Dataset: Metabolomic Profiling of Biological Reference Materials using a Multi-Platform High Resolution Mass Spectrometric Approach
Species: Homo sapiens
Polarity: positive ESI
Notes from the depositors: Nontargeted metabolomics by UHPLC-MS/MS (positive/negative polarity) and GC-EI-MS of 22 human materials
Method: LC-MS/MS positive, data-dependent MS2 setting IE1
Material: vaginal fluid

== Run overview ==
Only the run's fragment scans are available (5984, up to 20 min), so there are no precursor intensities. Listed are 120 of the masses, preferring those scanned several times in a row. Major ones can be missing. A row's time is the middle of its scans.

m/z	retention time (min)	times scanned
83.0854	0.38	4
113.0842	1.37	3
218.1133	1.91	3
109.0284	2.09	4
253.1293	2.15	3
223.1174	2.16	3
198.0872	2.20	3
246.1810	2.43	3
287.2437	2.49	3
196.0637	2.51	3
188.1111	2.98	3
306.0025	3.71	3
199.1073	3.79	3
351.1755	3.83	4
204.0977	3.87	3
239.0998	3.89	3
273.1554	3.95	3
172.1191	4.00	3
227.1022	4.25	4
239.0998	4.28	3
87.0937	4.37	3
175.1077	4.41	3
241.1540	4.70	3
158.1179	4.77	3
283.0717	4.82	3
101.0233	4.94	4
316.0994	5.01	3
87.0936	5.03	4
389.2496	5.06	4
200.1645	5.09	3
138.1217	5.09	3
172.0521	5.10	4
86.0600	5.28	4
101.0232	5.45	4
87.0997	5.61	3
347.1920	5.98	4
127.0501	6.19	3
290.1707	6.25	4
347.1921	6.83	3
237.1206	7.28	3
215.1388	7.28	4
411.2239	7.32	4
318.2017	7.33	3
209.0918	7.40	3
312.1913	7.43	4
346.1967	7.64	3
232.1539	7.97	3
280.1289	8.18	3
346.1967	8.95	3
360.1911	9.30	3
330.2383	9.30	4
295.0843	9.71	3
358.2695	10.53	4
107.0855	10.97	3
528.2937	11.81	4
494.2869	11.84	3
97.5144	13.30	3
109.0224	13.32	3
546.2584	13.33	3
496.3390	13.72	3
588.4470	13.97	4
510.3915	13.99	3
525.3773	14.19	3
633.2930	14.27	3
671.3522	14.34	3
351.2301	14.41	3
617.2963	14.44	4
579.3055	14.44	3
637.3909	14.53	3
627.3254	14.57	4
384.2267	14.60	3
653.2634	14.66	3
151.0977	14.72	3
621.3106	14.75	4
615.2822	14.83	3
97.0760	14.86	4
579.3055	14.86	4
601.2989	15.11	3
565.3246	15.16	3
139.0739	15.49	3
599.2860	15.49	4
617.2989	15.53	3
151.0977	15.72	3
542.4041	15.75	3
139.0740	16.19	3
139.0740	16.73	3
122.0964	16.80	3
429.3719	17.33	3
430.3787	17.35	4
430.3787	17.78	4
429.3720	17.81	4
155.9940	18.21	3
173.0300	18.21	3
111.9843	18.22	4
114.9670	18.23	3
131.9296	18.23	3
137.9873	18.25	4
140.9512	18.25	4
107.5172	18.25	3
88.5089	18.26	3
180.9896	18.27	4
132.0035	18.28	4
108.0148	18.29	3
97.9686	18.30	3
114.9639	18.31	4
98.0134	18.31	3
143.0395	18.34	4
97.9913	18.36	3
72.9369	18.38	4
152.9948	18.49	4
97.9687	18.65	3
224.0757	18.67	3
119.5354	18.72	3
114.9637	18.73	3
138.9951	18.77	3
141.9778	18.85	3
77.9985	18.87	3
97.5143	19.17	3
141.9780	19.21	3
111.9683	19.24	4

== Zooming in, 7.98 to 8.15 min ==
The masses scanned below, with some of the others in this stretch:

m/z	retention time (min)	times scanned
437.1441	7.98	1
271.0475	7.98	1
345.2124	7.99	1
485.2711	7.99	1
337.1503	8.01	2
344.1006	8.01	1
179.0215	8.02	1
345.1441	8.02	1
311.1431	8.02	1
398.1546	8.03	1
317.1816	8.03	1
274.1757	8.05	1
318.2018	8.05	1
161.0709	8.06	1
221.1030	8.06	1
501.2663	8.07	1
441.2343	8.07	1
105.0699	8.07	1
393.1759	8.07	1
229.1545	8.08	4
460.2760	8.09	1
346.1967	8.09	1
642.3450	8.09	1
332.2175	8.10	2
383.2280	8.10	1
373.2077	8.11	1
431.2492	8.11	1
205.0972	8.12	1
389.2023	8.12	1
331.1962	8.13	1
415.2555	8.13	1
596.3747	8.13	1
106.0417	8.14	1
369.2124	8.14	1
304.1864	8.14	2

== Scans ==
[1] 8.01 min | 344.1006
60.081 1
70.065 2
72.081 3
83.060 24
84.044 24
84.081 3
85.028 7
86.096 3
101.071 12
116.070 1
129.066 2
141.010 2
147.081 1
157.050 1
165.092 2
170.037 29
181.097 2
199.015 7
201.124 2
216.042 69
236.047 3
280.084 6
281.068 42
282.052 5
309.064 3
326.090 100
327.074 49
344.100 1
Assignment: C14H19ClN3O5+; most likely C14H18ClN3O5 as [M+H]+. No structure assigned. Estimated probability 0.99. Likely class: Carboxylic acids and derivatives.
Chance of each structure for C14H18ClN3O5 [M+H]+:
- NC(=O)CCC(N)C(=O)NC(Cc1ccc(O)c(Cl)c1)C(=O)O (in silico): 24%
- other: 76%
Annotated peaks:
- 344.100 precursor
- 327.074 C14H16ClN2O5+ (NH3 lost)
- 326.090 C14H17ClN3O4+ (H2O lost)
- 282.052 C13H13ClNO4+ (CH6N2O lost)
- 281.068 C13H14ClN2O3+ (CH5NO2 lost)
- 280.084 C13H15ClN3O2+ (CH2O2 + H2O lost)
- 216.042 C9H11ClNO3+
- 199.015 C9H8ClO3+
- 170.037 C8H9ClNO+
- 101.071 C4H9N2O+
- 85.028 C4H5O2+
- 84.044 C4H6NO+
- 83.060 C4H7N2+

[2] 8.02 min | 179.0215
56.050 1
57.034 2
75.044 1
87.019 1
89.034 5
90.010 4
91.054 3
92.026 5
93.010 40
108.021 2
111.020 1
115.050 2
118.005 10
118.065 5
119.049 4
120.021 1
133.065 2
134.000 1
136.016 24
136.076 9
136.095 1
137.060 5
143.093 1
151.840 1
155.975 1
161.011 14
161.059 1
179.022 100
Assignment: C5H8ClN2O3+; most likely C5H7ClN2O3 as [M+H]+. No structure assigned. Estimated probability 0.73.
Annotated peaks:
- 179.022 precursor
- 161.011 C5H6ClN2O2+ (H2O lost)
- 136.016 C4H7ClNO2+ (HNCO lost)
- 118.005 C4H5ClNO+ (CH3NO2 lost)
- 115.050 C4H7N2O2+ (CHClO lost)
- 108.021 C3H7ClNO+ (C2HNO2 lost)
- 93.010 C3H6ClO+ (C2H2N2O2 lost)
- 92.026 C3H7ClN+ (C2HNO3 lost)
- 90.010 C3H5ClN+ (C2H3NO3 lost)
- 89.034 C2H5N2O2+ (C3H3ClO lost)
- 57.034 C3H5O+

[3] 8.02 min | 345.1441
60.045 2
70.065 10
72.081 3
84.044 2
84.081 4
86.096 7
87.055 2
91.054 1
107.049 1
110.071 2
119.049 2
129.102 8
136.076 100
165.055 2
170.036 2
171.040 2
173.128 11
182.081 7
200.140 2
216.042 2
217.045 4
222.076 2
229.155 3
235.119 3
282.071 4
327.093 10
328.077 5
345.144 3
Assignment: C18H20N2O5, [M+H]+: Tyr-Tyr or an isomer (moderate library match). C(Cc1ccc(O)cc1)(N=C(O)C(N)Cc1ccc(O)cc1)C(=O)O.
Annotated peaks:
- 345.144 precursor
- 222.076 C11H12NO4+
- 182.081 C9H12NO3+
- 165.055 C9H9O3+
- 136.076 C8H10NO+
- 119.049 C8H7O+
- 107.049 C7H7O+
- 91.054 C7H7+

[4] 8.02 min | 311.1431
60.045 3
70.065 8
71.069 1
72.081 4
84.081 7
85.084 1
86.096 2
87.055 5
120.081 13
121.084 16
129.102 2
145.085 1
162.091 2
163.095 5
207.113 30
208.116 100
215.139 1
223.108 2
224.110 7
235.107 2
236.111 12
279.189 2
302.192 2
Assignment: Mass differences fit C2H5NO2 to 236.111. Fragments with one fitting formula: 120.081 C8H10N+, 84.081 C5H10N+, 70.065 C4H8N+.

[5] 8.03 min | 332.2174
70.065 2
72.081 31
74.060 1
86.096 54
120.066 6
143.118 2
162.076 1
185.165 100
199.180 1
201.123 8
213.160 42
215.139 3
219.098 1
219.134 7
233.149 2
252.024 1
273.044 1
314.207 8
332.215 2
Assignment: C15H30N3O5+; most likely C15H29N3O5 as [M+H]+. No structure assigned. Estimated probability 0.98.
Chance of each structure for C15H29N3O5 [M+H]+:
- Leu-Val-Thr, CC(C)CC(N)C(=O)NC(C(=O)NC(C(=O)O)C(C)O)C(C)C: 9%
- Ile-Val-Thr, CCC(C)C(N)C(=O)NC(C(=O)NC(C(=O)O)C(C)O)C(C)C: 3%
- other: 88%
Annotated peaks:
- 332.215 precursor
- 314.207 C15H28N3O4+ (H2O lost)
- 219.134 C9H19N2O4+
- 213.160 C11H21N2O2+
- 201.123 C9H17N2O3+
- 185.165 C10H21N2O+
- 120.066 C4H10NO3+
- 86.096 C5H12N+
- 72.081 C4H10N+

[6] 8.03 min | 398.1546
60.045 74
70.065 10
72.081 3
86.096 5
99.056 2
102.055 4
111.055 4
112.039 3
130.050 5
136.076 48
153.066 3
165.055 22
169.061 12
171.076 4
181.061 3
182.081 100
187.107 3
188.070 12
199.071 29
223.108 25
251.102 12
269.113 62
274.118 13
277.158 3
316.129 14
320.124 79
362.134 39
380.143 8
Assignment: C17H24N3O8+; most likely C17H23N3O8 as [M+H]+. No structure assigned. Estimated probability 1.00.
Chance of each structure for C17H23N3O8 [M+H]+:
- CC(=O)NC(CO)C(=O)NC(CO)C(=O)NC(Cc1ccc(O)cc1)C(=O)O (in silico): 11%
- Glu-Ser-Tyr, NC(CCC(=O)O)C(=O)NC(CO)C(=O)NC(Cc1ccc(O)cc1)C(=O)O: 7%
- other: 82%
Annotated peaks:
- 362.134 C17H20N3O6+ (2 H2O lost)
- 320.124 C15H18N3O5+ (C2H6O3 lost)
- 316.129 C16H18N3O4+
- 274.118 C14H16N3O3+
- 269.113 C12H17N2O5+
- 251.102 C12H15N2O4+
- 223.108 C11H15N2O3+
- 199.071 C8H11N2O4+
- 188.070 C11H10NO2+
- 182.081 C9H12NO3+
- 171.076 C7H11N2O3+
- 169.061 C7H9N2O3+
- 165.055 C9H9O3+
- 136.076 C8H10NO+
- 130.050 C5H8NO3+
- 86.096 C5H12N+
- 70.065 C4H8N+
- 60.045 C2H6NO+

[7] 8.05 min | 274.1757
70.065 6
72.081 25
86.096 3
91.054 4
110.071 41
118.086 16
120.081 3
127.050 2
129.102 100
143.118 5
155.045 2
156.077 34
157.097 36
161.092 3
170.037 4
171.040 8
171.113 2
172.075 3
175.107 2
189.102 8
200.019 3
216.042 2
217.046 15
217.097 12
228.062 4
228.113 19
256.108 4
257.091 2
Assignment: Tentatively Gly-Val-Val, CC(C)C(NC(=O)C(NC(=O)CN)C(C)C)C(=O)O or a related isomer (C12H23N3O4, [M+H]+). Estimated probability 0.50.
Chance of each structure for C12H23N3O4 [M+H]+:
- Gly-Val-Val, CC(C)C(NC(=O)C(NC(=O)CN)C(C)C)C(=O)O: 38%
- other: 62%
Annotated peaks:
- 189.102 C11H13N2O+
- 157.097 C7H13N2O2+
- 156.077 C6H10N3O2+
- 143.118 C7H15N2O+
- 129.102 C6H13N2O+
- 118.086 C5H12NO2+
- 110.071 C5H8N3+
- 72.081 C4H10N+
- 70.065 C4H8N+

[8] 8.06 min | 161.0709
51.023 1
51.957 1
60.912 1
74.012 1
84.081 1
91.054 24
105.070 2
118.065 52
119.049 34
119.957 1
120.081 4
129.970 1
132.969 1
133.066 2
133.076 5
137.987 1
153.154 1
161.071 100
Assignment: Ion formula C9H9N2O+; adduct and structure open. Estimated probability 1.00.
Annotated peaks:
- 161.071 precursor
- 133.076 C8H9N2+ (CO lost)
- 119.049 C8H7O+ (CH2N2 lost)
- 118.065 C8H8N+ (HNCO lost)
- 91.054 C7H7+ (C2H2N2O lost)

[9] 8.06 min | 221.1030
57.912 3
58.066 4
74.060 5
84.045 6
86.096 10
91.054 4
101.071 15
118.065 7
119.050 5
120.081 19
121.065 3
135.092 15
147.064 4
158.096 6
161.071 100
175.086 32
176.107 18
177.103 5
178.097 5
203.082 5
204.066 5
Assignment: C10H13N4O2+; most likely C10H12N4O2 as [M+H]+. No structure assigned. Estimated probability 0.76.
Annotated peaks:
- 178.097 C9H12N3O+ (HNCO lost)
- 161.071 C9H9N2O+ (CH4N2O lost)
- 135.092 C8H11N2+ (C2H2N2O2 lost)
- 120.081 C8H10N+
- 119.050 C8H7O+
- 118.065 C8H8N+
- 101.071 C4H9N2O+
- 84.045 C4H6NO+
- 74.060 C3H8NO+

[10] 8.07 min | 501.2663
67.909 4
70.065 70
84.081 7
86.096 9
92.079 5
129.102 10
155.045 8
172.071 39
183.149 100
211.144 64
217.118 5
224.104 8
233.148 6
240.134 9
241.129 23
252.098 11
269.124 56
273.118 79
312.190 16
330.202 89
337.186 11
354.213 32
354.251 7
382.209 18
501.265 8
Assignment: C21H37N6O8+; most likely C21H36N6O8 as [M+H]+. No structure assigned. Estimated probability 1.00. Likely class: Polypeptides.
Annotated peaks:
- 501.265 precursor
- 382.209 C17H28N5O5+
- 337.186 C15H29O8+
- 330.202 C15H28N3O5+
- 312.190 C13H24N6O3+•
- 269.124 C11H17N4O4+
- 252.098 C11H14N3O4+
- 240.134 C11H18N3O3+
- 224.104 C10H14N3O3+
- 217.118 C9H17N2O4+
- 211.144 C11H19N2O2+
- 183.149 C10H19N2O+
- 172.071 C6H10N3O3+
- 155.045 C6H7N2O3+
- 129.102 C6H13N2O+
- 86.096 C5H12N+
- 84.081 C5H10N+
- 70.065 C4H8N+

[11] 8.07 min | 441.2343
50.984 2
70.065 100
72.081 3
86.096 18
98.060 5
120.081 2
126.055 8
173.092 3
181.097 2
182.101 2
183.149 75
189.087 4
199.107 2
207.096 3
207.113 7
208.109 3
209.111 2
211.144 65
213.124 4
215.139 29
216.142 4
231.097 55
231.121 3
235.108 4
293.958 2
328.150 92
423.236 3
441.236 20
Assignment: Fragments with one fitting formula: 126.055 C6H8NO2+, 86.096 C5H12N+, 70.065 C4H8N+. Possible markers: 86.096 (leucine or isoleucine immonium), 70.065 (proline immonium). Ranked ion formulas (unconfirmed): C20H33N4O7+ 0.33.

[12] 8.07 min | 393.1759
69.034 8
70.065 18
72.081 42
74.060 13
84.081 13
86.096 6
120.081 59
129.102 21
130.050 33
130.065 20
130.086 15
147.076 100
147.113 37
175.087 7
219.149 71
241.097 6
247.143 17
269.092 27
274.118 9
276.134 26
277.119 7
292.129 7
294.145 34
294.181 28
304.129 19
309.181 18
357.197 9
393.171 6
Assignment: C18H25N4O6+; most likely C18H24N4O6 as [M+H]+. No structure assigned. Estimated probability 0.82.
Annotated peaks:
- 309.181 C16H25N2O4+ (C2N2O2 lost)
- 304.129 C15H18N3O4+ (C3H7NO2 lost)
- 294.181 C15H24N3O3+ (C3HNO3 lost)
- 294.145 C14H20N3O4+ (C4H5NO2 lost)
- 292.129 C14H18N3O4+
- 277.119 C14H17N2O4+
- 276.134 C14H18N3O3+
- 274.118 C14H16N3O3+
- 269.092 C15H13N2O3+
- 247.143 C14H19N2O2+
- 241.097 C14H13N2O2+
- 219.149 C13H19N2O+
- 175.087 C10H11N2O+
- 147.113 C6H15N2O2+
- 147.076 C5H11N2O3+
- 130.086 C6H12NO2+
- 130.065 C9H8N+
- 130.050 C5H8NO3+
- 129.102 C6H13N2O+
- 120.081 C8H10N+
- 86.096 C5H12N+
- 84.081 C5H10N+
- 74.060 C3H8NO+
- 72.081 C4H10N+
- 70.065 C4H8N+
- 69.034 C4H5O+

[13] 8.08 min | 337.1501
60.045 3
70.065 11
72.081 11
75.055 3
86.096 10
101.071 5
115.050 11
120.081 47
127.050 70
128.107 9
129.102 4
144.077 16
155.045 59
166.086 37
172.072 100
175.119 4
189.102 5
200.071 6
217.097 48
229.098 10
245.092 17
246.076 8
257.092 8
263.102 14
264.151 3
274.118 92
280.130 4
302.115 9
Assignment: Tentatively Gly-Asn-Phe, NCC(=O)NC(CC(N)=O)C(=O)NC(Cc1ccccc1)C(=O)O or a related isomer (C15H20N4O5, [M+H]+). Estimated probability 0.66.
Annotated peaks:
- 280.130 C13H18N3O4+ (C2H3NO lost)
- 274.118 C14H16N3O3+ (CH5NO2 lost)
- 263.102 C13H15N2O4+ (C2H6N2O lost)
- 257.092 C14H13N2O3+
- 246.076 C13H12NO4+ (C2H9N3O lost)
- 245.092 C13H13N2O3+ (C2H8N2O2 lost)
- 229.098 C13H13N2O2+
- 217.097 C12H13N2O2+
- 200.071 C12H10NO2+
- 189.102 C11H13N2O+
- 172.072 C6H10N3O3+
- 166.086 C9H12NO2+
- 155.045 C6H7N2O3+
- 144.077 C5H10N3O2+
- 129.102 C6H13N2O+
- 128.107 C7H14NO+
- 127.050 C5H7N2O2+
- 120.081 C8H10N+
- 115.050 C4H7N2O2+
- 101.071 C4H9N2O+
- 86.096 C5H12N+
- 72.081 C4H10N+
- 70.065 C4H8N+

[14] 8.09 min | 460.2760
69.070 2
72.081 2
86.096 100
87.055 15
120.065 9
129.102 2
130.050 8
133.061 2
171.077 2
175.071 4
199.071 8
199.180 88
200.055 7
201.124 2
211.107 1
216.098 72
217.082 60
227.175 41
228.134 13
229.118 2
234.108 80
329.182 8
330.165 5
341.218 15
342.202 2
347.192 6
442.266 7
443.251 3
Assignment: C20H38N5O7+; most likely C20H37N5O7 as [M+H]+. No structure assigned. Estimated probability 0.99. Likely class: Polypeptides.
Annotated peaks:
- 442.266 C20H36N5O6+ (H2O lost)
- 347.192 C14H27N4O6+
- 341.218 C16H29N4O4+
- 330.165 C14H24N3O6+
- 329.182 C14H25N4O5+
- 234.108 C8H16N3O5+
- 228.134 C10H18N3O3+
- 227.175 C12H23N2O2+
- 217.082 C8H13N2O5+
- 216.098 C8H14N3O4+
- 200.055 C8H10NO5+
- 199.180 C11H23N2O+
- 199.071 C8H11N2O4+
- 175.071 C6H11N2O4+
- 130.050 C5H8NO3+
- 120.065 C4H10NO3+
- 87.055 C3H7N2O+
- 86.096 C5H12N+

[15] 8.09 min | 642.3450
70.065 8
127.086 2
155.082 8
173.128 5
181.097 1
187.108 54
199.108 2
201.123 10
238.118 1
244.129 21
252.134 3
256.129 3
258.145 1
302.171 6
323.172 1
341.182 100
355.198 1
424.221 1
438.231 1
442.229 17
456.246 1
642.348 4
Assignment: C28H48N7O10+; most likely C28H47N7O10 as [M+H]+. No structure assigned. Estimated probability 0.88.
Chance of each structure for C28H47N7O10 [M+H]+:
- CC(NC(=O)C1CCCN1C(=O)CNC(=O)C1CCCN1C(=O)C(NC(=O)C(NC(=O)C(N)C(C)O)C(C)C)C(C)O)C(=O)O (in silico): 14%
- other: 86%
Annotated peaks:
- 642.348 precursor
- 442.229 C19H32N5O7+
- 341.182 C15H25N4O5+
- 302.171 C13H24N3O5+
- 244.129 C10H18N3O4+
- 201.123 C9H17N2O3+
- 187.108 C8H15N2O3+
- 173.128 C8H17N2O2+
- 155.082 C7H11N2O2+
- 70.065 C4H8N+

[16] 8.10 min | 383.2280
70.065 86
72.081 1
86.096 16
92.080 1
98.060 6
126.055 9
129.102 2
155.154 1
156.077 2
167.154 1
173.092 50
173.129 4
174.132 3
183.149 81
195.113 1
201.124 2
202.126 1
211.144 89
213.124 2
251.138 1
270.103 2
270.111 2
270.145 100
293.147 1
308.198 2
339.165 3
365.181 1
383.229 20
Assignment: C18H31N4O5+; most likely C18H30N4O5 as [M+H]+. No structure assigned. Estimated probability 1.00.
Annotated peaks:
- 383.229 precursor
- 270.145 C12H20N3O4+
- 211.144 C11H19N2O2+
- 183.149 C10H19N2O+
- 173.129 C8H17N2O2+
- 173.092 C7H13N2O3+
- 126.055 C6H8NO2+
- 98.060 C5H8NO+
- 86.096 C5H12N+
- 70.065 C4H8N+

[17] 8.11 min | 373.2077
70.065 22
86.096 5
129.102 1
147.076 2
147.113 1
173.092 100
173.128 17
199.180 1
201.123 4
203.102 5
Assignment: C16H29N4O6+; most likely C16H28N4O6 as [M+H]+. No structure assigned. Estimated probability 0.99.
Chance of each structure for C16H28N4O6 [M+H]+:
- CC(C)CC(NC(=O)C(N)CO)C(=O)N1CCCC1C(=O)NCC(=O)O (in silico): 6%
- CC(C)CC(N)C(=O)NC(CO)C(=O)N1CCCC1C(=O)NCC(=O)O (in silico): 4%
- CCC(C)C(NC(=O)C(N)CO)C(=O)N1CCCC1C(=O)NCC(=O)O (in silico): 4%
- other: 86%
Annotated peaks:
- 203.102 C8H15N2O4+
- 173.128 C8H17N2O2+
- 173.092 C7H13N2O3+
- 86.096 C5H12N+
- 70.065 C4H8N+

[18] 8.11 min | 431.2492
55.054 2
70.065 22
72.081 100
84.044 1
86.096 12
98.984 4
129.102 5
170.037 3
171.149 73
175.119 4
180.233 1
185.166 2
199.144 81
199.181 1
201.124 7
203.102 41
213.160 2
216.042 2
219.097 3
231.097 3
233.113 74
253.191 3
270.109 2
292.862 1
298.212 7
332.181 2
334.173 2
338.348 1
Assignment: C19H35N4O7+; most likely C19H34N4O7 as [M+H]+. No structure assigned. Estimated probability 0.96.
Chance of each structure for C19H34N4O7 [M+H]+:
- CC(C)C(N)C(=O)NC(C(=O)NC(CC(=O)O)C(=O)NC(C(=O)O)C(C)C)C(C)C (in silico): 16%
- other: 84%
Annotated peaks:
- 298.212 C15H28N3O3+
- 233.113 C9H17N2O5+
- 203.102 C8H15N2O4+
- 201.124 C9H17N2O3+
- 199.144 C10H19N2O2+
- 175.119 C6H15N4O2+
- 171.149 C9H19N2O+
- 129.102 C6H13N2O+
- 86.096 C5H12N+
- 72.081 C4H10N+
- 70.065 C4H8N+

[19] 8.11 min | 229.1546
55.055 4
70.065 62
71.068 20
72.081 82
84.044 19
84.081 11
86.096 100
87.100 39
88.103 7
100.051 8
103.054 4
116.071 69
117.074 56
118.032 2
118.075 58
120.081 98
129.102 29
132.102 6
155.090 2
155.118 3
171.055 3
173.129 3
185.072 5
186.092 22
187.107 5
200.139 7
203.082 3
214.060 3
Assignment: C11H21N2O3+; most likely C11H20N2O3 as [M+H]+. No structure assigned. Estimated probability 0.84.
Annotated peaks:
- 187.107 C8H15N2O3+ (C3H6 lost)
- 132.102 C6H14NO2+ (C5H7NO lost)
- 129.102 C6H13N2O+
- 120.081 C8H10N+
- 116.071 C5H10NO2+
- 103.054 C8H7+
- 86.096 C5H12N+
- 84.081 C5H10N+
- 84.044 C4H6NO+
- 72.081 C4H10N+
- 70.065 C4H8N+

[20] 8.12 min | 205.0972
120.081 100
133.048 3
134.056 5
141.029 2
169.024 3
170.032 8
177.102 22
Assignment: Ion formula C11H13N2O2+; adduct and structure open. May be an in-source fragment. Estimated probability 0.98.
Annotated peaks:
- 177.102 C10H13N2O+ (CO lost)
- 120.081 C8H10N+ (C3H3NO2 lost)

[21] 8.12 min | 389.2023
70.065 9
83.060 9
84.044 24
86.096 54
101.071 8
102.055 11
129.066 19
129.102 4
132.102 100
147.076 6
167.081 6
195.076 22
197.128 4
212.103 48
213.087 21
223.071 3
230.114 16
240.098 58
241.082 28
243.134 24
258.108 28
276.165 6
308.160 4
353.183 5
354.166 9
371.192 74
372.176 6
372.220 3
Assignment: Ion formula C16H29N4O7+; adduct and structure open. This ion alone may not settle the call. Estimated probability 0.93.
Annotated peaks:
- 372.176 C16H26N3O7+ (NH3 lost)
- 371.192 C16H27N4O6+ (H2O lost)
- 354.166 C16H24N3O6+ (H2O + NH3 lost)
- 353.183 C16H25N4O5+ (2 H2O lost)
- 308.160 C15H22N3O4+
- 258.108 C10H16N3O5+
- 243.134 C11H19N2O4+
- 241.082 C10H13N2O5+
- 240.098 C10H14N3O4+
- 230.114 C9H16N3O4+
- 213.087 C9H13N2O4+
- 212.103 C9H14N3O3+
- 197.128 C10H17N2O2+
- 195.076 C9H11N2O3+
- 167.081 C8H11N2O2+
- 147.076 C5H11N2O3+
- 132.102 C6H14NO2+
- 129.066 C5H9N2O2+
- 102.055 C4H8NO2+
- 101.071 C4H9N2O+
- 86.096 C5H12N+
- 84.044 C4H6NO+
- 83.060 C4H7N2+
- 70.065 C4H8N+

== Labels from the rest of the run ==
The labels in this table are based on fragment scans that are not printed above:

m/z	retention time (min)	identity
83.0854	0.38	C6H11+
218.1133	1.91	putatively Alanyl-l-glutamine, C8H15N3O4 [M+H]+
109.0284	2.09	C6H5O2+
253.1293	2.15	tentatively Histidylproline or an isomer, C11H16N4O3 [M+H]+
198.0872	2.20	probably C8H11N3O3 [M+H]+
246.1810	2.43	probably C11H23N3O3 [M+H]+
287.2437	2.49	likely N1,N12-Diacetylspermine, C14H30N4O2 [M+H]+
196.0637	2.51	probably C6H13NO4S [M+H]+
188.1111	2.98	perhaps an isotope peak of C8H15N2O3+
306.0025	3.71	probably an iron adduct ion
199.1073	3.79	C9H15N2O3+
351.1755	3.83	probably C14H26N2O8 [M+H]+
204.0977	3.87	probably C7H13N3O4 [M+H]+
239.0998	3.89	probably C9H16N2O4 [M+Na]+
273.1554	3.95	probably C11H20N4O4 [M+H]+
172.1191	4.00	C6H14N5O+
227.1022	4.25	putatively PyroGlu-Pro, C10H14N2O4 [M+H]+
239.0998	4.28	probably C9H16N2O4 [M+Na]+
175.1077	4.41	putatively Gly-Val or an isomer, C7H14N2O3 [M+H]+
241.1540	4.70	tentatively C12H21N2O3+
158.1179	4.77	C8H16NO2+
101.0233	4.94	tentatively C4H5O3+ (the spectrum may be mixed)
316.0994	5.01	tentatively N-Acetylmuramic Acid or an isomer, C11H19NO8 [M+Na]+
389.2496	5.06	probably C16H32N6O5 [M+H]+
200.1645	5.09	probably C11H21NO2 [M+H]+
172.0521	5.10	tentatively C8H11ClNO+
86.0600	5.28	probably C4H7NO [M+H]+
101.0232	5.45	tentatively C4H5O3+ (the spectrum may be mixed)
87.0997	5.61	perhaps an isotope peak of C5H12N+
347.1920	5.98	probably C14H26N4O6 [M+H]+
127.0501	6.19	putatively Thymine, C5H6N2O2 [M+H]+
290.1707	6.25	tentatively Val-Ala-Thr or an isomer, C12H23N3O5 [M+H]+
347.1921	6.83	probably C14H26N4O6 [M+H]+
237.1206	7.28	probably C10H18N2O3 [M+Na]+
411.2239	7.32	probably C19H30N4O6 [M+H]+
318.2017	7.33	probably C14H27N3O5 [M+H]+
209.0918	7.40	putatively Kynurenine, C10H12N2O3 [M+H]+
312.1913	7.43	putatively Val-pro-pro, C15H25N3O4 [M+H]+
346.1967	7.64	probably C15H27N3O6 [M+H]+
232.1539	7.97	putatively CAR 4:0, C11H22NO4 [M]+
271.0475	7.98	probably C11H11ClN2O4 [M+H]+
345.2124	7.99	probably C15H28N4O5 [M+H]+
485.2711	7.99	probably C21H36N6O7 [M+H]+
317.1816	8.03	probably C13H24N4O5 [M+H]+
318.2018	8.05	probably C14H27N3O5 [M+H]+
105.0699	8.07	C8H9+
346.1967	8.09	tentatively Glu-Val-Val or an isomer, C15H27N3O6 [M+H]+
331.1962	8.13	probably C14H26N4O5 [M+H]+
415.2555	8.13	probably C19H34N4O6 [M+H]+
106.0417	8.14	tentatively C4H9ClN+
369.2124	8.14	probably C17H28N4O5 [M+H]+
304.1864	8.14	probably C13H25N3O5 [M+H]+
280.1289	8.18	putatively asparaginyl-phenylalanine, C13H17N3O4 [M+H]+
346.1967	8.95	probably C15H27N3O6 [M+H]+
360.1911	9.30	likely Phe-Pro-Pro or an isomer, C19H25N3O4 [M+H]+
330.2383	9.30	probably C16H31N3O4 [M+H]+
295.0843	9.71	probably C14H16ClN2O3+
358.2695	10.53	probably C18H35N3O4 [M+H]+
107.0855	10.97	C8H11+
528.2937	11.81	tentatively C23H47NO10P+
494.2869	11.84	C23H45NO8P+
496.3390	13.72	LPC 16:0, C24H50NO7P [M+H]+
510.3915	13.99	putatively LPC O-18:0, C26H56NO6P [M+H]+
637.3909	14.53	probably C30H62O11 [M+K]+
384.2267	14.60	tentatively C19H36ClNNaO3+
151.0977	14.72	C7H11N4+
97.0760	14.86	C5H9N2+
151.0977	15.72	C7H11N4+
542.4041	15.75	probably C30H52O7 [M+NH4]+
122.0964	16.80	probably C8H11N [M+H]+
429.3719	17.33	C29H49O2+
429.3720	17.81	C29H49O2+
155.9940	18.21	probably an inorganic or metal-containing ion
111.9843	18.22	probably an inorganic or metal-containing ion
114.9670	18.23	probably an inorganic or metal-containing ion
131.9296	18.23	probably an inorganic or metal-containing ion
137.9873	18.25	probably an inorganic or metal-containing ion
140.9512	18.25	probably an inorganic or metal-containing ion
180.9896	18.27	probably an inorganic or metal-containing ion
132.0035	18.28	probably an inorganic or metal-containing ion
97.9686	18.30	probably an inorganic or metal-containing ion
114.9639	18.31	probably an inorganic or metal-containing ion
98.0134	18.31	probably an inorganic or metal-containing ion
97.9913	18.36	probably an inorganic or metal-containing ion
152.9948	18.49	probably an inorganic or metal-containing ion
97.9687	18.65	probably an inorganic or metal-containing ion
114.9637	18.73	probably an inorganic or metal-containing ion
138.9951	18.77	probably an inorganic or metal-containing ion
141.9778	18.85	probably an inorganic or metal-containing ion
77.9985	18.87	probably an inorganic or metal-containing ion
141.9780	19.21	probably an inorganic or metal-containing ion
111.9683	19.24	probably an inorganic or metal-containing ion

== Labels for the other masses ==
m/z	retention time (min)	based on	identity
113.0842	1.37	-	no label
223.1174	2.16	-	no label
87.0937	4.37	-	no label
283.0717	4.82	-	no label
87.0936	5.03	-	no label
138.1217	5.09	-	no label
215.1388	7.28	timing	probably [M+H]+ of the molecule that gives 237.1206 (C10H18N2O3)
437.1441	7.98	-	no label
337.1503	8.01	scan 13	tentatively Gly-Asn-Phe or an isomer, C15H20N4O5 [M+H]+
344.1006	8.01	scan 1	probably C14H18ClN3O5 [M+H]+
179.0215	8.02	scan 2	probably C5H7ClN2O3 [M+H]+
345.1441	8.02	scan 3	tentatively Tyr-Tyr or an isomer, C18H20N2O5 [M+H]+
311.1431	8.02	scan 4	no label
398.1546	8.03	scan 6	probably C17H23N3O8 [M+H]+
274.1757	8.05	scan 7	tentatively Gly-Val-Val or an isomer, C12H23N3O4 [M+H]+
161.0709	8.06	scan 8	C9H9N2O+
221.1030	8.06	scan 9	probably C10H12N4O2 [M+H]+
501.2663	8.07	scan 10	probably C21H36N6O8 [M+H]+
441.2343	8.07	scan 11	no label
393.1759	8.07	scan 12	probably C18H24N4O6 [M+H]+
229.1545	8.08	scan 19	probably C11H20N2O3 [M+H]+
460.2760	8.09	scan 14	probably C20H37N5O7 [M+H]+
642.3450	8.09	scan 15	probably C28H47N7O10 [M+H]+
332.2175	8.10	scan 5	probably C15H29N3O5 [M+H]+
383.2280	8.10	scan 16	probably C18H30N4O5 [M+H]+
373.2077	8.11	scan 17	probably C16H28N4O6 [M+H]+
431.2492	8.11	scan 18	probably C19H34N4O7 [M+H]+
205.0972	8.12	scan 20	C11H13N2O2+
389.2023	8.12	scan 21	probably C16H29N4O7+
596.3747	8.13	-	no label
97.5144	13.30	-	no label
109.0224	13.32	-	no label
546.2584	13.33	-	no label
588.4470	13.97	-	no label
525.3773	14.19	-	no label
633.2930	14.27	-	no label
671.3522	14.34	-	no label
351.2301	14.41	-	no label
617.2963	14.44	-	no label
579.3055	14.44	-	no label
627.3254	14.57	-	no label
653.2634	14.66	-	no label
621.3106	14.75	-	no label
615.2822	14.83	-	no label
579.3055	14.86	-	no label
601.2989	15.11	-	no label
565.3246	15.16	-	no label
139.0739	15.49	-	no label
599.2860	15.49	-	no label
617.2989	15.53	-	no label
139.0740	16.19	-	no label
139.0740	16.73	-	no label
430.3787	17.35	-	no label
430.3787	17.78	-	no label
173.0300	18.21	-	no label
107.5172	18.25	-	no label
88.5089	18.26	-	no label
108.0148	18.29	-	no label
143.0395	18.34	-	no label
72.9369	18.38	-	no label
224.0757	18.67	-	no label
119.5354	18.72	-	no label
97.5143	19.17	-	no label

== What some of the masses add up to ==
- At 7.28 min, 2 masses probably come from one molecule, C10H18N2O3: 237.1206 [M+Na]+ and 215.1388 [M+H]+.